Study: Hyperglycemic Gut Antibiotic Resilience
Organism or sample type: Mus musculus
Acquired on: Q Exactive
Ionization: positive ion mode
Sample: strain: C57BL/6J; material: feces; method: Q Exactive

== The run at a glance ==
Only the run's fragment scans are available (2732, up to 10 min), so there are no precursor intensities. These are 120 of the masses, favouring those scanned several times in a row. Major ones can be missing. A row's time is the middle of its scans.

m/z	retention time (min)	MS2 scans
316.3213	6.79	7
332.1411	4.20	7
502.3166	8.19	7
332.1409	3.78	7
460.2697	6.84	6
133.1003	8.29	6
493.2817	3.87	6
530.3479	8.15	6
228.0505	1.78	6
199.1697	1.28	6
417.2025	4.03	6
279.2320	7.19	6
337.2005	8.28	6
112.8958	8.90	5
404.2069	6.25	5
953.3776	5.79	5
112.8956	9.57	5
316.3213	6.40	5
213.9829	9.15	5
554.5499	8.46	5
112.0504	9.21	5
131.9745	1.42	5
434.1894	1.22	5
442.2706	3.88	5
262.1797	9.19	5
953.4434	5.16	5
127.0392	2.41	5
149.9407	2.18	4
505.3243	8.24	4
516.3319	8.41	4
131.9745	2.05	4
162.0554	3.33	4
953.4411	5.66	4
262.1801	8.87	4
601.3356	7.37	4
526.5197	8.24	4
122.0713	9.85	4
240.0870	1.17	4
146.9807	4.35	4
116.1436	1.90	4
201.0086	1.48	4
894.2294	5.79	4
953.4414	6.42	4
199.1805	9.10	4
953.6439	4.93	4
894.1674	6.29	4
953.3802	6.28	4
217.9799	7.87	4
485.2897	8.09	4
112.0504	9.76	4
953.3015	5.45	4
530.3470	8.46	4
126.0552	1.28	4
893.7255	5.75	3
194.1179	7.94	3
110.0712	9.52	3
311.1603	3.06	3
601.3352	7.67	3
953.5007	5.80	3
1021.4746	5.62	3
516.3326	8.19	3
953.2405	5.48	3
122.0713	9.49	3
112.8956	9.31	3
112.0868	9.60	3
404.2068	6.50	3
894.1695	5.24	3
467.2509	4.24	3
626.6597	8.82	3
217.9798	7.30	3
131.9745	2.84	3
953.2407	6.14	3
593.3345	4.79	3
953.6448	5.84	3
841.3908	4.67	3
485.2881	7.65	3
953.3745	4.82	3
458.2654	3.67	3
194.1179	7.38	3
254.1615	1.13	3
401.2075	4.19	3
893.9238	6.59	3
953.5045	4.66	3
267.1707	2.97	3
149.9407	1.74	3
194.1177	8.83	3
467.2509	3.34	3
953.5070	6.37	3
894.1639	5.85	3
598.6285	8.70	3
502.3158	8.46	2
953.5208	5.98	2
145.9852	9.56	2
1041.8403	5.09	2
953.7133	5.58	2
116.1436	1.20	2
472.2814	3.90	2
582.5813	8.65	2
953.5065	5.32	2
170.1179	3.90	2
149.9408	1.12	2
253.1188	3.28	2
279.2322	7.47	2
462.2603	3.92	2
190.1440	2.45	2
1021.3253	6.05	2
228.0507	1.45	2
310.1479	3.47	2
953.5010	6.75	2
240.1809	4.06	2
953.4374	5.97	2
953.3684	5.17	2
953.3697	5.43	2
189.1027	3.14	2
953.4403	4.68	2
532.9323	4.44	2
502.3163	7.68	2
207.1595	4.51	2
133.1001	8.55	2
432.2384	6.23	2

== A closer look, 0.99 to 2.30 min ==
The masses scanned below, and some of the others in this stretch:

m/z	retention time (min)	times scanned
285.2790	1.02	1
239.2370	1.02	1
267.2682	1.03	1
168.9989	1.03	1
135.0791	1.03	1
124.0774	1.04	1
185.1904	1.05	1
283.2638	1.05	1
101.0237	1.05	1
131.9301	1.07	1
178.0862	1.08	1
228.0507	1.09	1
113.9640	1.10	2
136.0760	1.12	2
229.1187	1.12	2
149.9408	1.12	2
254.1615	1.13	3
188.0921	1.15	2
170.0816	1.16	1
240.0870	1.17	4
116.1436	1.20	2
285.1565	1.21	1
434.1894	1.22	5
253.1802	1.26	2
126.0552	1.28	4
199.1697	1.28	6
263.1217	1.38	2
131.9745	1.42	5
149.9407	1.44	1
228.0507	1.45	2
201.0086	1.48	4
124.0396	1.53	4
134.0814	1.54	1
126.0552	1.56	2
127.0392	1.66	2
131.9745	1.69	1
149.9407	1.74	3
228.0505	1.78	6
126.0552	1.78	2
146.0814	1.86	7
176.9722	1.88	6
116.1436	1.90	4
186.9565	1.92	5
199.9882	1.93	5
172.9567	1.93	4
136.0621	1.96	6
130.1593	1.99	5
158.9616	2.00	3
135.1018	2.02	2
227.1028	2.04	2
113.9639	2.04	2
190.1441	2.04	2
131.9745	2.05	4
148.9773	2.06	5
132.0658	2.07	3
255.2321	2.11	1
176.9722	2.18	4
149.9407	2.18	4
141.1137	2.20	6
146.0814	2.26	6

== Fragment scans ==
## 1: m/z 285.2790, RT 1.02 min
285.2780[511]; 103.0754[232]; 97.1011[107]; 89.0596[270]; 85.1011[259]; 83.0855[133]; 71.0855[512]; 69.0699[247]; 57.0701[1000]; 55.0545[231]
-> Tentatively stearic acid, CCCCCCCCCCCCCCCCCC(=O)O or a related isomer (C18H36O2, [M+H]+). Likely class: Fatty Acyls.
Peak formulas, by exact mass: 285.2780: precursor; 103.0754: C5H11O2+; 97.1011: C7H13+; 85.1011: C6H13+; 83.0855: C6H11+; 71.0855: C5H11+; 69.0699: C5H9+; 57.0701: C4H9+; 55.0545: C4H7+

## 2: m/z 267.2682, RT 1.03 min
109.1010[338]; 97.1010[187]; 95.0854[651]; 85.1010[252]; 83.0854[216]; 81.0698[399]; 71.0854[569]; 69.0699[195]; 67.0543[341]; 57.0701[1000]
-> Appears at about the same time as scan 1, and the two masses fit one molecule, C18H36O2, as [M+H]+ there and [M+H-H2O]+ here. So this ion is probably C18H35O+.
Peak formulas, by exact mass: 109.1010: C8H13+; 97.1010: C7H13+; 95.0854: C7H11+; 85.1010: C6H13+; 83.0854: C6H11+; 81.0698: C6H9+; 71.0854: C5H11+; 69.0699: C5H9+; 67.0543: C5H7+; 57.0701: C4H9+

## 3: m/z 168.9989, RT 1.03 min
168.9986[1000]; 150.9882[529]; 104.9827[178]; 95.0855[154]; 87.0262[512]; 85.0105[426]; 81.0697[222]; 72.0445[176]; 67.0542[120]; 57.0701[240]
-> C4H9O3S2+; most likely C4H8O3S2 as [M+H]+. No structure assigned.
Peak formulas, by exact mass: 168.9986: precursor; 150.9882: C4H7O2S2+ loss of H2O; 104.9827: C3H5S2+ loss of CH2O2 + H2O; 87.0262: C4H7S+ loss of H2O3S; 85.0105: C4H5S+; 57.0701: C4H9+

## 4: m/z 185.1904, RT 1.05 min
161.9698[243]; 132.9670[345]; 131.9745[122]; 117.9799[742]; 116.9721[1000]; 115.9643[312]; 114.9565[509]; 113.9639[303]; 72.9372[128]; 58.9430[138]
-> Likely inorganic or metal-containing ion.

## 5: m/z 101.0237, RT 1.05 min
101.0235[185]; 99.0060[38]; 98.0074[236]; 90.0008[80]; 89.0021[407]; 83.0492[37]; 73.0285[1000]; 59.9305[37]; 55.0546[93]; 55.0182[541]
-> Ion formula C4H5O3+; adduct and structure open.
Peak formulas, by exact mass: 101.0235: precursor; 73.0285: C3H5O2+ loss of CO; 55.0182: C3H3O+ loss of CH2O2

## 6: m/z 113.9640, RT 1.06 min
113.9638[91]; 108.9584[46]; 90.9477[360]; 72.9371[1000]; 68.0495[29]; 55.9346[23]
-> Probably not a sample metabolite as such: iron adduct ion, FeC2H4NO+.

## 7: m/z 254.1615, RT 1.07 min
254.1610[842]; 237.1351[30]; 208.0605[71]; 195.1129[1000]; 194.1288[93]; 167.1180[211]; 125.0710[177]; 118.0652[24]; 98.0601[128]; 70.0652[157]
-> Ion formula C11H20N5O2+; adduct and structure open. Likely class: Carboxylic acids and derivatives.
Peak formulas, by exact mass: 254.1610: precursor; 195.1129: C10H15N2O2+ loss of CH5N3; 194.1288: C10H16N3O+ loss of CH4N2O; 167.1180: C9H15N2O+ loss of C2H5N3O; 125.0710: C6H9N2O+; 98.0601: C5H8NO+; 70.0652: C4H8N+

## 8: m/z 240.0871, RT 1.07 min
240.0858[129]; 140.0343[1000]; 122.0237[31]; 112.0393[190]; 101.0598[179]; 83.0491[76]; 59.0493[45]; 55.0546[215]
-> C11H14NO5+; most likely C11H13NO5 as [M+H]+. No structure assigned. Likely class: Pyridines and derivatives.
Peak formulas, by exact mass: 240.0858: precursor; 140.0343: C6H6NO3+; 112.0393: C5H6NO2+; 101.0598: C5H9O2+; 83.0491: C5H7O+; 59.0493: C3H7O+; 55.0546: C4H7+

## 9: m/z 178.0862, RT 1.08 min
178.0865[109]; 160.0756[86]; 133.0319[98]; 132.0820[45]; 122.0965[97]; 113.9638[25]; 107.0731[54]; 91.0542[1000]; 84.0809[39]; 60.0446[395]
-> Ion formula C10H12NO2+; adduct and structure open. Likely class: Benzene and substituted derivatives.
Peak formulas, by exact mass: 178.0865: precursor; 160.0756: C10H10NO+ loss of H2O; 122.0965: C8H12N+ loss of C2O2; 91.0542: C7H7+ loss of C3H5NO2; 60.0446: C2H6NO+
Possible structures for C10H11NO2 [M+H]+ (probability): 0.06 benzylpenilloaldehyde, O=CCNC(=O)Cc1ccccc1; 0.04 N-formyl-N-methyl-2-phenylacetamide, CN(C=O)C(=O)Cc1ccccc1; 0.90 other

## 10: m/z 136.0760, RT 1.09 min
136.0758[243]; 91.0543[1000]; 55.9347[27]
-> Ion formula C8H10NO+; adduct and structure open. Likely class: Benzene and substituted derivatives.
Peak formulas, by exact mass: 91.0543: C7H7+ loss of CH3NO

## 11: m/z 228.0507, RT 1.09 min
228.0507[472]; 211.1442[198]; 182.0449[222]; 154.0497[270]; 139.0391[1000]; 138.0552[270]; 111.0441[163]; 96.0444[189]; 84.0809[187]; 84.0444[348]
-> Ion formula C9H10NO6+; adduct and structure open.
Peak formulas, by exact mass: 228.0507: precursor; 182.0449: C8H8NO4+ loss of CH2O2; 154.0497: C7H8NO3+ loss of C2H2O3; 139.0391: C7H7O3+ loss of C2H3NO3; 138.0552: C7H8NO2+ loss of C2H2O4; 111.0441: C6H7O2+; 96.0444: C5H6NO+; 84.0444: C4H6NO+

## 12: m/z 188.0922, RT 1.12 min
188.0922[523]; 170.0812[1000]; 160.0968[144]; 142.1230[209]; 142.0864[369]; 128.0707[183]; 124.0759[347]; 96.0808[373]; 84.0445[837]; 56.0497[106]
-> C8H14NO4+; most likely C8H13NO4 as [M+H]+. No structure assigned.
Peak formulas, by exact mass: 188.0922: precursor; 170.0812: C8H12NO3+ loss of H2O; 160.0968: C7H14NO3+ loss of CO; 142.0864: C7H12NO2+ loss of CH2O2; 128.0707: C6H10NO2+ loss of C2H4O2; 124.0759: C7H10NO+ loss of CH2O2 + H2O; 96.0808: C6H10N+ loss of C2H4O4; 84.0445: C4H6NO+; 56.0497: C3H6N+

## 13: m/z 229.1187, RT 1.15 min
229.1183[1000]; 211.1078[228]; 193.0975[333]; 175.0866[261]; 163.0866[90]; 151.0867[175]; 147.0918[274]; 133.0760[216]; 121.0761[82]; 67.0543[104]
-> C10H17N2O4+; most likely C10H16N2O4 as [M+H]+. No structure assigned. Likely class: Diazines.
Peak formulas, by exact mass: 229.1183: precursor; 211.1078: C10H15N2O3+ loss of H2O; 193.0975: C10H13N2O2+ loss of 2 H2O; 175.0866: C10H11N2O+ loss of 3 H2O; 163.0866: C9H11N2O+; 151.0867: C8H11N2O+ loss of C2H6O3; 147.0918: C9H11N2+; 133.0760: C8H9N2+; 121.0761: C7H9N2+; 67.0543: C5H7+
Possible structures for C10H16N2O4 [M+H]+ (probability): 0.07 1-(5,6-dimethylpyrazin-2-yl)butane-1,2,3,4-tetrol, Cc1ncc(C(O)C(O)C(O)CO)nc1C; 0.03 OCC(O)Cc1cnc(CC(O)CO)cn1 (in silico); 0.90 other

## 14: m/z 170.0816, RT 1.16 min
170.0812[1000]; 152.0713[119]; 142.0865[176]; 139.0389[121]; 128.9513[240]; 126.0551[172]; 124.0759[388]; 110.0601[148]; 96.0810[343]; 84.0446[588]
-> Comes out with scan 12, and together they fit one molecule, C8H13NO4, as [M+H]+ there and [M+H-H2O]+ here. That would make the ion C8H12NO3+.
Peak formulas, by exact mass: 170.0812: precursor; 152.0713: C8H10NO2+ loss of H2O; 142.0865: C7H12NO2+ loss of CO; 139.0389: C7H7O3+ loss of CH5N; 126.0551: C6H8NO2+ loss of C2H4O; 124.0759: C7H10NO+ loss of CH2O2; 110.0601: C6H8NO+ loss of C2H4O2; 96.0810: C6H10N+ loss of C2H2O3; 84.0446: C4H6NO+ loss of C4H6O2

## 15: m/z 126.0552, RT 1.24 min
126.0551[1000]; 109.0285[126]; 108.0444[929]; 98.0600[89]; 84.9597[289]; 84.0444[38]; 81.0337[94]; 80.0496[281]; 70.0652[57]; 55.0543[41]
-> C6H8NO2+; most likely C6H7NO2 as [M+H]+. No structure assigned. Likely class: Phenols.
Peak formulas, by exact mass: 126.0551: precursor; 109.0285: C6H5O2+ loss of NH3; 108.0444: C6H6NO+ loss of H2O; 98.0600: C5H8NO+ loss of CO; 84.0444: C4H6NO+ loss of C2H2O; 81.0337: C5H5O+ loss of CH3NO; 80.0496: C5H6N+ loss of CH2O2; 70.0652: C4H8N+ loss of C2O2; 55.0543: C4H7+ loss of C2HNO2
Possible structures for C6H7NO2 [M+H]+ (probability): 0.15 4-aminobenzene-1,3-diol, Nc1ccc(O)cc1O; 0.12 4-Aminocatechol, Nc1ccc(O)c(O)c1; 0.07 3-aminobenzene-1,2-diol, Nc1cccc(O)c1O; 0.05 2-aminobenzene-1,3-diol, Nc1c(O)cccc1O; 0.04 aminohydroquinone, Nc1cc(O)ccc1O; 0.57 other

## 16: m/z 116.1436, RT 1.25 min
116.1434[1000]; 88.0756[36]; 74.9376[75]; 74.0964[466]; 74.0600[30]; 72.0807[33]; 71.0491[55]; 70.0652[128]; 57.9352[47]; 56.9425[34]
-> C7H18N+; most likely C7H17N as [M+H]+. No structure assigned. Likely class: Organonitrogen compounds.
Peak formulas, by exact mass: 116.1434: precursor; 74.0964: C4H12N+ loss of C3H6; 72.0807: C4H10N+ loss of C3H8
Possible structures for C7H17N [M+H]+ (probability): 0.09 N,N-diethylpropan-2-amine, CCN(CC)C(C)C; 0.08 N-methyl-N-propan-2-ylpropan-2-amine, CC(C)N(C)C(C)C; 0.06 CCCN(CC)CC; 0.04 methanidyl(dipropyl)azanium, [CH2-][NH+](CCC)CCC; 0.73 other

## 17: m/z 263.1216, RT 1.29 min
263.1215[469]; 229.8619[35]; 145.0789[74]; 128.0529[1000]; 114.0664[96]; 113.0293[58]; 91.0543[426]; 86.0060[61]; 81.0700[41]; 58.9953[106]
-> C14H19N2OS+; most likely C14H18N2OS as [M+H]+. No structure assigned. Likely class: Benzene and substituted derivatives.
Peak formulas, by exact mass: 263.1215: precursor; 145.0789: C6H13N2S+; 128.0529: C6H10NS+; 91.0543: C7H7+; 86.0060: C3H4NS+; 81.0700: C6H9+; 58.9953: C2H3S+
Possible structures for C14H18N2OS [M+H]+ (probability): 0.06 2-phenyl-N-(piperidine-1-carbothioyl)acetamide, O=C(Cc1ccccc1)NC(=S)N1CCCCC1; 0.04 CC(C)C1=NC(NC(=O)Cc2ccccc2)CS1 (in silico); 0.90 other

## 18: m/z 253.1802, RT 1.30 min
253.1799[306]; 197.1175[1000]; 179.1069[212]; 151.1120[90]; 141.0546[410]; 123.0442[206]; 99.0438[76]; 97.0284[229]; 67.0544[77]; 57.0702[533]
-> C15H25O3+; most likely C15H24O3 as [M+H]+. No structure assigned.
Peak formulas, by exact mass: 253.1799: precursor; 197.1175: C11H17O3+ loss of C4H8; 179.1069: C11H15O2+ loss of C4H10O; 151.1120: C10H15O+; 141.0546: C7H9O3+; 123.0442: C7H7O2+; 99.0438: C5H7O2+; 97.0284: C5H5O2+; 67.0544: C5H7+; 57.0702: C4H9+
Possible structures for C15H24O3 [M+H]+ (probability): 0.09 5,7-ditert-butyl-8-oxabicyclo[3.2.1]octane-3,6-dione, CC(C)(C)C1C(=O)C2(C(C)(C)C)CC(=O)CC1O2; 0.04 CC(C)(C)CC(=O)C=CC=CC(=O)OC(C)(C)C (in silico); 0.87 other

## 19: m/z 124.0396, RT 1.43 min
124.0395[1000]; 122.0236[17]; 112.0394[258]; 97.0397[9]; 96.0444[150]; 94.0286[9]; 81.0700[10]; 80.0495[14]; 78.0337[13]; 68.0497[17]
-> Ion formula C6H6NO2+; adduct and structure open.
Peak formulas, by exact mass: 124.0395: precursor; 96.0444: C5H6NO+ loss of CO; 80.0495: C5H6N+ loss of CO2; 78.0337: C5H4N+ loss of CH2O2; 68.0497: C4H6N+ loss of C2O2

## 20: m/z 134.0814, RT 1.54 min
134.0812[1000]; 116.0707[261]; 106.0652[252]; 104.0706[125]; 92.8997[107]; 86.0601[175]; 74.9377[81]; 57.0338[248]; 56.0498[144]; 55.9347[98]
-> C5H12NO3+; most likely C5H11NO3 as [M+H]+. No structure assigned.
Peak formulas, by exact mass: 134.0812: precursor; 116.0707: C5H10NO2+ loss of H2O; 104.0706: C4H10NO2+ loss of CH2O; 86.0601: C4H8NO+ loss of CH4O2; 57.0338: C3H5O+ loss of C2H7NO2; 56.0498: C3H6N+ loss of C2H6O3
Possible structures for C5H11NO3 [M+H]+ (probability): 0.34 [4-(hydroxymethyl)-1,3-oxazolidin-4-yl]methanol, OCC1(CO)COCN1; 0.04 6-amino-1,3-dioxepan-5-ol, NC1COCOCC1O; 0.62 other

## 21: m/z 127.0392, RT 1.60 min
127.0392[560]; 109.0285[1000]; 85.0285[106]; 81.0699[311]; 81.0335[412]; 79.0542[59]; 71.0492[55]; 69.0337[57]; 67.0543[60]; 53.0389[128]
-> Ion formula C6H7O3+; adduct and structure open.
Peak formulas, by exact mass: 127.0392: precursor; 109.0285: C6H5O2+ loss of H2O; 85.0285: C4H5O2+ loss of C2H2O; 81.0335: C5H5O+ loss of CH2O2; 71.0492: C4H7O+ loss of C2O2; 69.0337: C4H5O+ loss of C2H2O2; 53.0389: C4H5+ loss of C2H2O3

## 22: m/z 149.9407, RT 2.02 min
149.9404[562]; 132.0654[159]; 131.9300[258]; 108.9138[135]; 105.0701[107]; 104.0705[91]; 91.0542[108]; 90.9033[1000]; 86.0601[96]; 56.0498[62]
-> Probably not a sample metabolite as such: iron adduct ion, FeC2H5NOCl+.

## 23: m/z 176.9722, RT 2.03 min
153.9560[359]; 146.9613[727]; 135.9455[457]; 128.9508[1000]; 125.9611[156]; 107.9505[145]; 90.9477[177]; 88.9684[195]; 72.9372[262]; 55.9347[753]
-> Likely inorganic or metal-containing ion.

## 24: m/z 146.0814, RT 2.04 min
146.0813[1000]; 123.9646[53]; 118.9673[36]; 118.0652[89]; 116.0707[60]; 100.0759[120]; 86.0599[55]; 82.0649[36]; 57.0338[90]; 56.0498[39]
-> C6H12NO3+; most likely C6H11NO3 as [M+H]+. No structure assigned.
Peak formulas, by exact mass: 146.0813: precursor; 116.0707: C5H10NO2+ loss of CH2O; 100.0759: C5H10NO+ loss of CH2O2; 86.0599: C4H8NO+ loss of C2H4O2; 82.0649: C5H8N+ loss of CH2O2 + H2O; 57.0338: C3H5O+ loss of C3H7NO2; 56.0498: C3H6N+ loss of C3H6O3

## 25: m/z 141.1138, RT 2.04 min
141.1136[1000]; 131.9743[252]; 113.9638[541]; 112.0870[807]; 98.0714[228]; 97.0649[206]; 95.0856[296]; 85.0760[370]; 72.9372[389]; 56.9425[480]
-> [M+H]+ of C6H12N4; best candidate, uncertain: Methenamine, C1N2CN3CN1CN(C2)C3.

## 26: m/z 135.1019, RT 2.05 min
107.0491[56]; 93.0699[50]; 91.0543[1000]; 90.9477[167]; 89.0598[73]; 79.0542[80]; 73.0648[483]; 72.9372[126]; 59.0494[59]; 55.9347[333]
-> Ion formula C6H15O3+; adduct and structure open. Some main peaks are unassigned, so the spectrum may be mixed.

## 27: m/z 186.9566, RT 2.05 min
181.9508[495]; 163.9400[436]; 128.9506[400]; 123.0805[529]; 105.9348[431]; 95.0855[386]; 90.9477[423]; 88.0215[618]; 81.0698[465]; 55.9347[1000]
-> Likely inorganic or metal-containing ion.

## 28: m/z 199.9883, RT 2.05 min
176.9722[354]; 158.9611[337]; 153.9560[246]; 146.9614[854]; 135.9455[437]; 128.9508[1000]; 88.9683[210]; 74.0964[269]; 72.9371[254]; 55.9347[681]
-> Likely inorganic or metal-containing ion.

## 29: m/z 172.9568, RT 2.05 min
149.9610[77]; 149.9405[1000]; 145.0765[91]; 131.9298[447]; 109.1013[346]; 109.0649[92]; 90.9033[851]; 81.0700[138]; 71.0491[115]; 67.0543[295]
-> Probably not a sample metabolite as such: iron adduct ion, FeC4H6N2Cl+.

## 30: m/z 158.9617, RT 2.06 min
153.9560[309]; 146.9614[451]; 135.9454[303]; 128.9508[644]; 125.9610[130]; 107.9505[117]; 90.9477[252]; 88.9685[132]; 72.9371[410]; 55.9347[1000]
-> Likely salt cluster ion.

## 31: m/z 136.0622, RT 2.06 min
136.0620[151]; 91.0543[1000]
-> Tentative composition C5H6N5+. Some main peaks are unassigned, so the spectrum may be mixed.

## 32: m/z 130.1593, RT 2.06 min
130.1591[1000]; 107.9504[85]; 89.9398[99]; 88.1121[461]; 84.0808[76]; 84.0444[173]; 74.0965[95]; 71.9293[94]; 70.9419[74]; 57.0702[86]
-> Tentative composition C8H20N+.

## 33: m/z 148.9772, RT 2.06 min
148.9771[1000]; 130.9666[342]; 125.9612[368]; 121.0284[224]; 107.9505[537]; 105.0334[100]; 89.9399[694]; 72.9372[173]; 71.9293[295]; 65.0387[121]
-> Likely inorganic or metal-containing ion.

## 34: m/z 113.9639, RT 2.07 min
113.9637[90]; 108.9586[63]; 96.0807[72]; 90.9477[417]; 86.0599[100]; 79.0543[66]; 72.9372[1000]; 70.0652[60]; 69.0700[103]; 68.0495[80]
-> Probably not a sample metabolite as such: iron adduct ion, FeC2H4NO+.

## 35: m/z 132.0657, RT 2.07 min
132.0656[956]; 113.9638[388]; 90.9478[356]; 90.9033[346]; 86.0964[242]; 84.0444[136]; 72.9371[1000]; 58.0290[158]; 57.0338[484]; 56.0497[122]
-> C5H10NO3+; most likely C5H9NO3 as [M+H]+. No structure assigned. Some main peaks are unassigned, so the spectrum may be mixed.

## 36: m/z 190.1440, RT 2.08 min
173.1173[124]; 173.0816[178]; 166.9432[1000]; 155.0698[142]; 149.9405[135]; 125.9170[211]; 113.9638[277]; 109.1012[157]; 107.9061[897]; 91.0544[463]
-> C9H20NO3+; most likely C9H16O3 as [M+NH4]+. No structure assigned. Some main peaks are unassigned, so the spectrum may be mixed.

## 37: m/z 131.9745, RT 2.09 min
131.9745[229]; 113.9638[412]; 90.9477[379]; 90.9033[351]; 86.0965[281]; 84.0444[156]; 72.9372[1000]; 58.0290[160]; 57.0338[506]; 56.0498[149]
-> Probably not a sample metabolite as such: iron adduct ion, FeC2H6NO2+.

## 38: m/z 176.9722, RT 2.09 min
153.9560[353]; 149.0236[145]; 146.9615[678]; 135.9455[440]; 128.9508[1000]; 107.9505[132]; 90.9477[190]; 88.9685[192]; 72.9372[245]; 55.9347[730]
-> Likely inorganic or metal-containing ion.

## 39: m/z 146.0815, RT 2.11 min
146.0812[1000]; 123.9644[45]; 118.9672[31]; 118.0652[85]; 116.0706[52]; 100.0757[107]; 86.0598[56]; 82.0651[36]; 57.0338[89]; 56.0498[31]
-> C6H12NO3+; most likely C6H11NO3 as [M+H]+. No structure assigned.
Peak formulas, by exact mass: 146.0812: precursor; 116.0706: C5H10NO2+ loss of CH2O; 100.0757: C5H10NO+ loss of CH2O2; 86.0598: C4H8NO+ loss of C2H4O2; 82.0651: C5H8N+ loss of CH2O2 + H2O; 57.0338: C3H5O+ loss of C3H7NO2; 56.0498: C3H6N+ loss of C3H6O3

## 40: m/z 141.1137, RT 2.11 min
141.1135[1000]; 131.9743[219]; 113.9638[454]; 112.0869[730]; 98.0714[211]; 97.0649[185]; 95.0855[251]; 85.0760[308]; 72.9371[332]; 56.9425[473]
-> [M+H]+ of C6H12N4; best candidate, uncertain: Methenamine, C1N2CN3CN1CN(C2)C3.

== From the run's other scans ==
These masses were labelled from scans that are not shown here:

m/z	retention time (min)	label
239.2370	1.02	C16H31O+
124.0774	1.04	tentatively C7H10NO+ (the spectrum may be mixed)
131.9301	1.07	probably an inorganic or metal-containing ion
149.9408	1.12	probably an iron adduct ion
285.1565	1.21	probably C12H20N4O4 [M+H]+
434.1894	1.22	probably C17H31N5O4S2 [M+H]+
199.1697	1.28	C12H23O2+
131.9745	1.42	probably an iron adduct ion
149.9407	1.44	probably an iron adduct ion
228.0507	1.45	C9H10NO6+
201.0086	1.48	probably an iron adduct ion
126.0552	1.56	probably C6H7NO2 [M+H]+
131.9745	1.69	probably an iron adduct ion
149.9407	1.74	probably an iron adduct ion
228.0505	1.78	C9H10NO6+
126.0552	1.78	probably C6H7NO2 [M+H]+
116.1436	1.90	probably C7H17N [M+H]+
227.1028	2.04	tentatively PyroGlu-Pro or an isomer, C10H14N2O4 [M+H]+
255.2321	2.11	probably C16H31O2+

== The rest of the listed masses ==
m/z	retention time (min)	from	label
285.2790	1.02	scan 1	tentatively stearic acid or an isomer, C18H36O2 [M+H]+
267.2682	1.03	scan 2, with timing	probably [M+H-H2O]+ of the molecule that gives 285.2790 (tentatively stearic acid or an isomer)
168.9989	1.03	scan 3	probably C4H8O3S2 [M+H]+
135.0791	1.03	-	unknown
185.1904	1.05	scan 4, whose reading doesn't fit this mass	unknown
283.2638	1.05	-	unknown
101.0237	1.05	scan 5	C4H5O3+
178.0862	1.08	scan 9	C10H12NO2+
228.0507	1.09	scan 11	C9H10NO6+
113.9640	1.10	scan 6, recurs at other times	probably an iron adduct ion (perhaps background, or a peak's tail)
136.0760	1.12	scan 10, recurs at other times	C8H10NO+ (perhaps background, or a peak's tail)
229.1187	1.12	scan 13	probably C10H16N2O4 [M+H]+
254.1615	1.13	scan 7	C11H20N5O2+
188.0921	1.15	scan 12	probably C8H13NO4 [M+H]+
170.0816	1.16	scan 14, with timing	probably [M+H-H2O]+ of the molecule that gives 188.0921 (C8H13NO4)
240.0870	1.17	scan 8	probably C11H13NO5 [M+H]+
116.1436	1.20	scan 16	probably C7H17N [M+H]+
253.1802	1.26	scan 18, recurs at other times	probably C15H24O3 [M+H]+ (perhaps background, or a peak's tail)
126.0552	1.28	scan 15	probably C6H7NO2 [M+H]+
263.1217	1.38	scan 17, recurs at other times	probably C14H18N2OS [M+H]+ (perhaps background, or a peak's tail)
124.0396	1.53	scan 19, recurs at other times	C6H6NO2+ (perhaps background, or a peak's tail)
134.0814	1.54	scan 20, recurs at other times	probably C5H11NO3 [M+H]+ (perhaps background, or a peak's tail)
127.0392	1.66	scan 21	C6H7O3+
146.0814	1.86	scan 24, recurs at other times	probably C6H11NO3 [M+H]+ (perhaps background, or a peak's tail)
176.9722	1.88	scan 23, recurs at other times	probably an inorganic or metal-containing ion (perhaps background, or a peak's tail)
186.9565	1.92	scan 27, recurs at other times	probably an inorganic or metal-containing ion (perhaps background, or a peak's tail)
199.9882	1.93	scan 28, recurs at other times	probably an inorganic or metal-containing ion (perhaps background, or a peak's tail)
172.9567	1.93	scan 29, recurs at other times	probably an iron adduct ion (perhaps background, or a peak's tail)
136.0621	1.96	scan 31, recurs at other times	tentatively C5H6N5+ (the spectrum may be mixed) (perhaps background, or a peak's tail)
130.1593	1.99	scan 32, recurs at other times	tentatively C8H20N+ (perhaps background, or a peak's tail)
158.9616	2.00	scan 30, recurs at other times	probably a salt cluster ion (perhaps background, or a peak's tail)
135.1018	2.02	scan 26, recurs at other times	probably C6H15O3+ (the spectrum may be mixed) (perhaps background, or a peak's tail)
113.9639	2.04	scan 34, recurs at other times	probably an iron adduct ion (perhaps background, or a peak's tail)
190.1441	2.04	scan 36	probably C9H16O3 [M+NH4]+ (the spectrum may be mixed)
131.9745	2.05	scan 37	probably an iron adduct ion
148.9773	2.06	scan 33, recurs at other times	probably an inorganic or metal-containing ion (perhaps background, or a peak's tail)
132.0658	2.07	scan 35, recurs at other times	probably C5H9NO3 [M+H]+ (the spectrum may be mixed) (perhaps background, or a peak's tail)
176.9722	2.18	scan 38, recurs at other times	probably an inorganic or metal-containing ion (perhaps background, or a peak's tail)
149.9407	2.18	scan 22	probably an iron adduct ion
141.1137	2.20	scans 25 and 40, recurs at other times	tentatively Methenamine, C6H12N4 [M+H]+, usually a lab contaminant (perhaps background, or a peak's tail)
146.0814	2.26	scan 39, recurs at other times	probably C6H11NO3 [M+H]+ (perhaps background, or a peak's tail)

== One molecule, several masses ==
- At 1.02 min, 2 masses probably come from one molecule, tentatively stearic acid or an isomer (C18H36O2): 285.2790 [M+H]+ and 267.2682 [M+H-H2O]+.
- At 1.15 min, 2 masses probably come from one molecule, C8H13NO4: 188.0921 [M+H]+ and 170.0816 [M+H-H2O]+.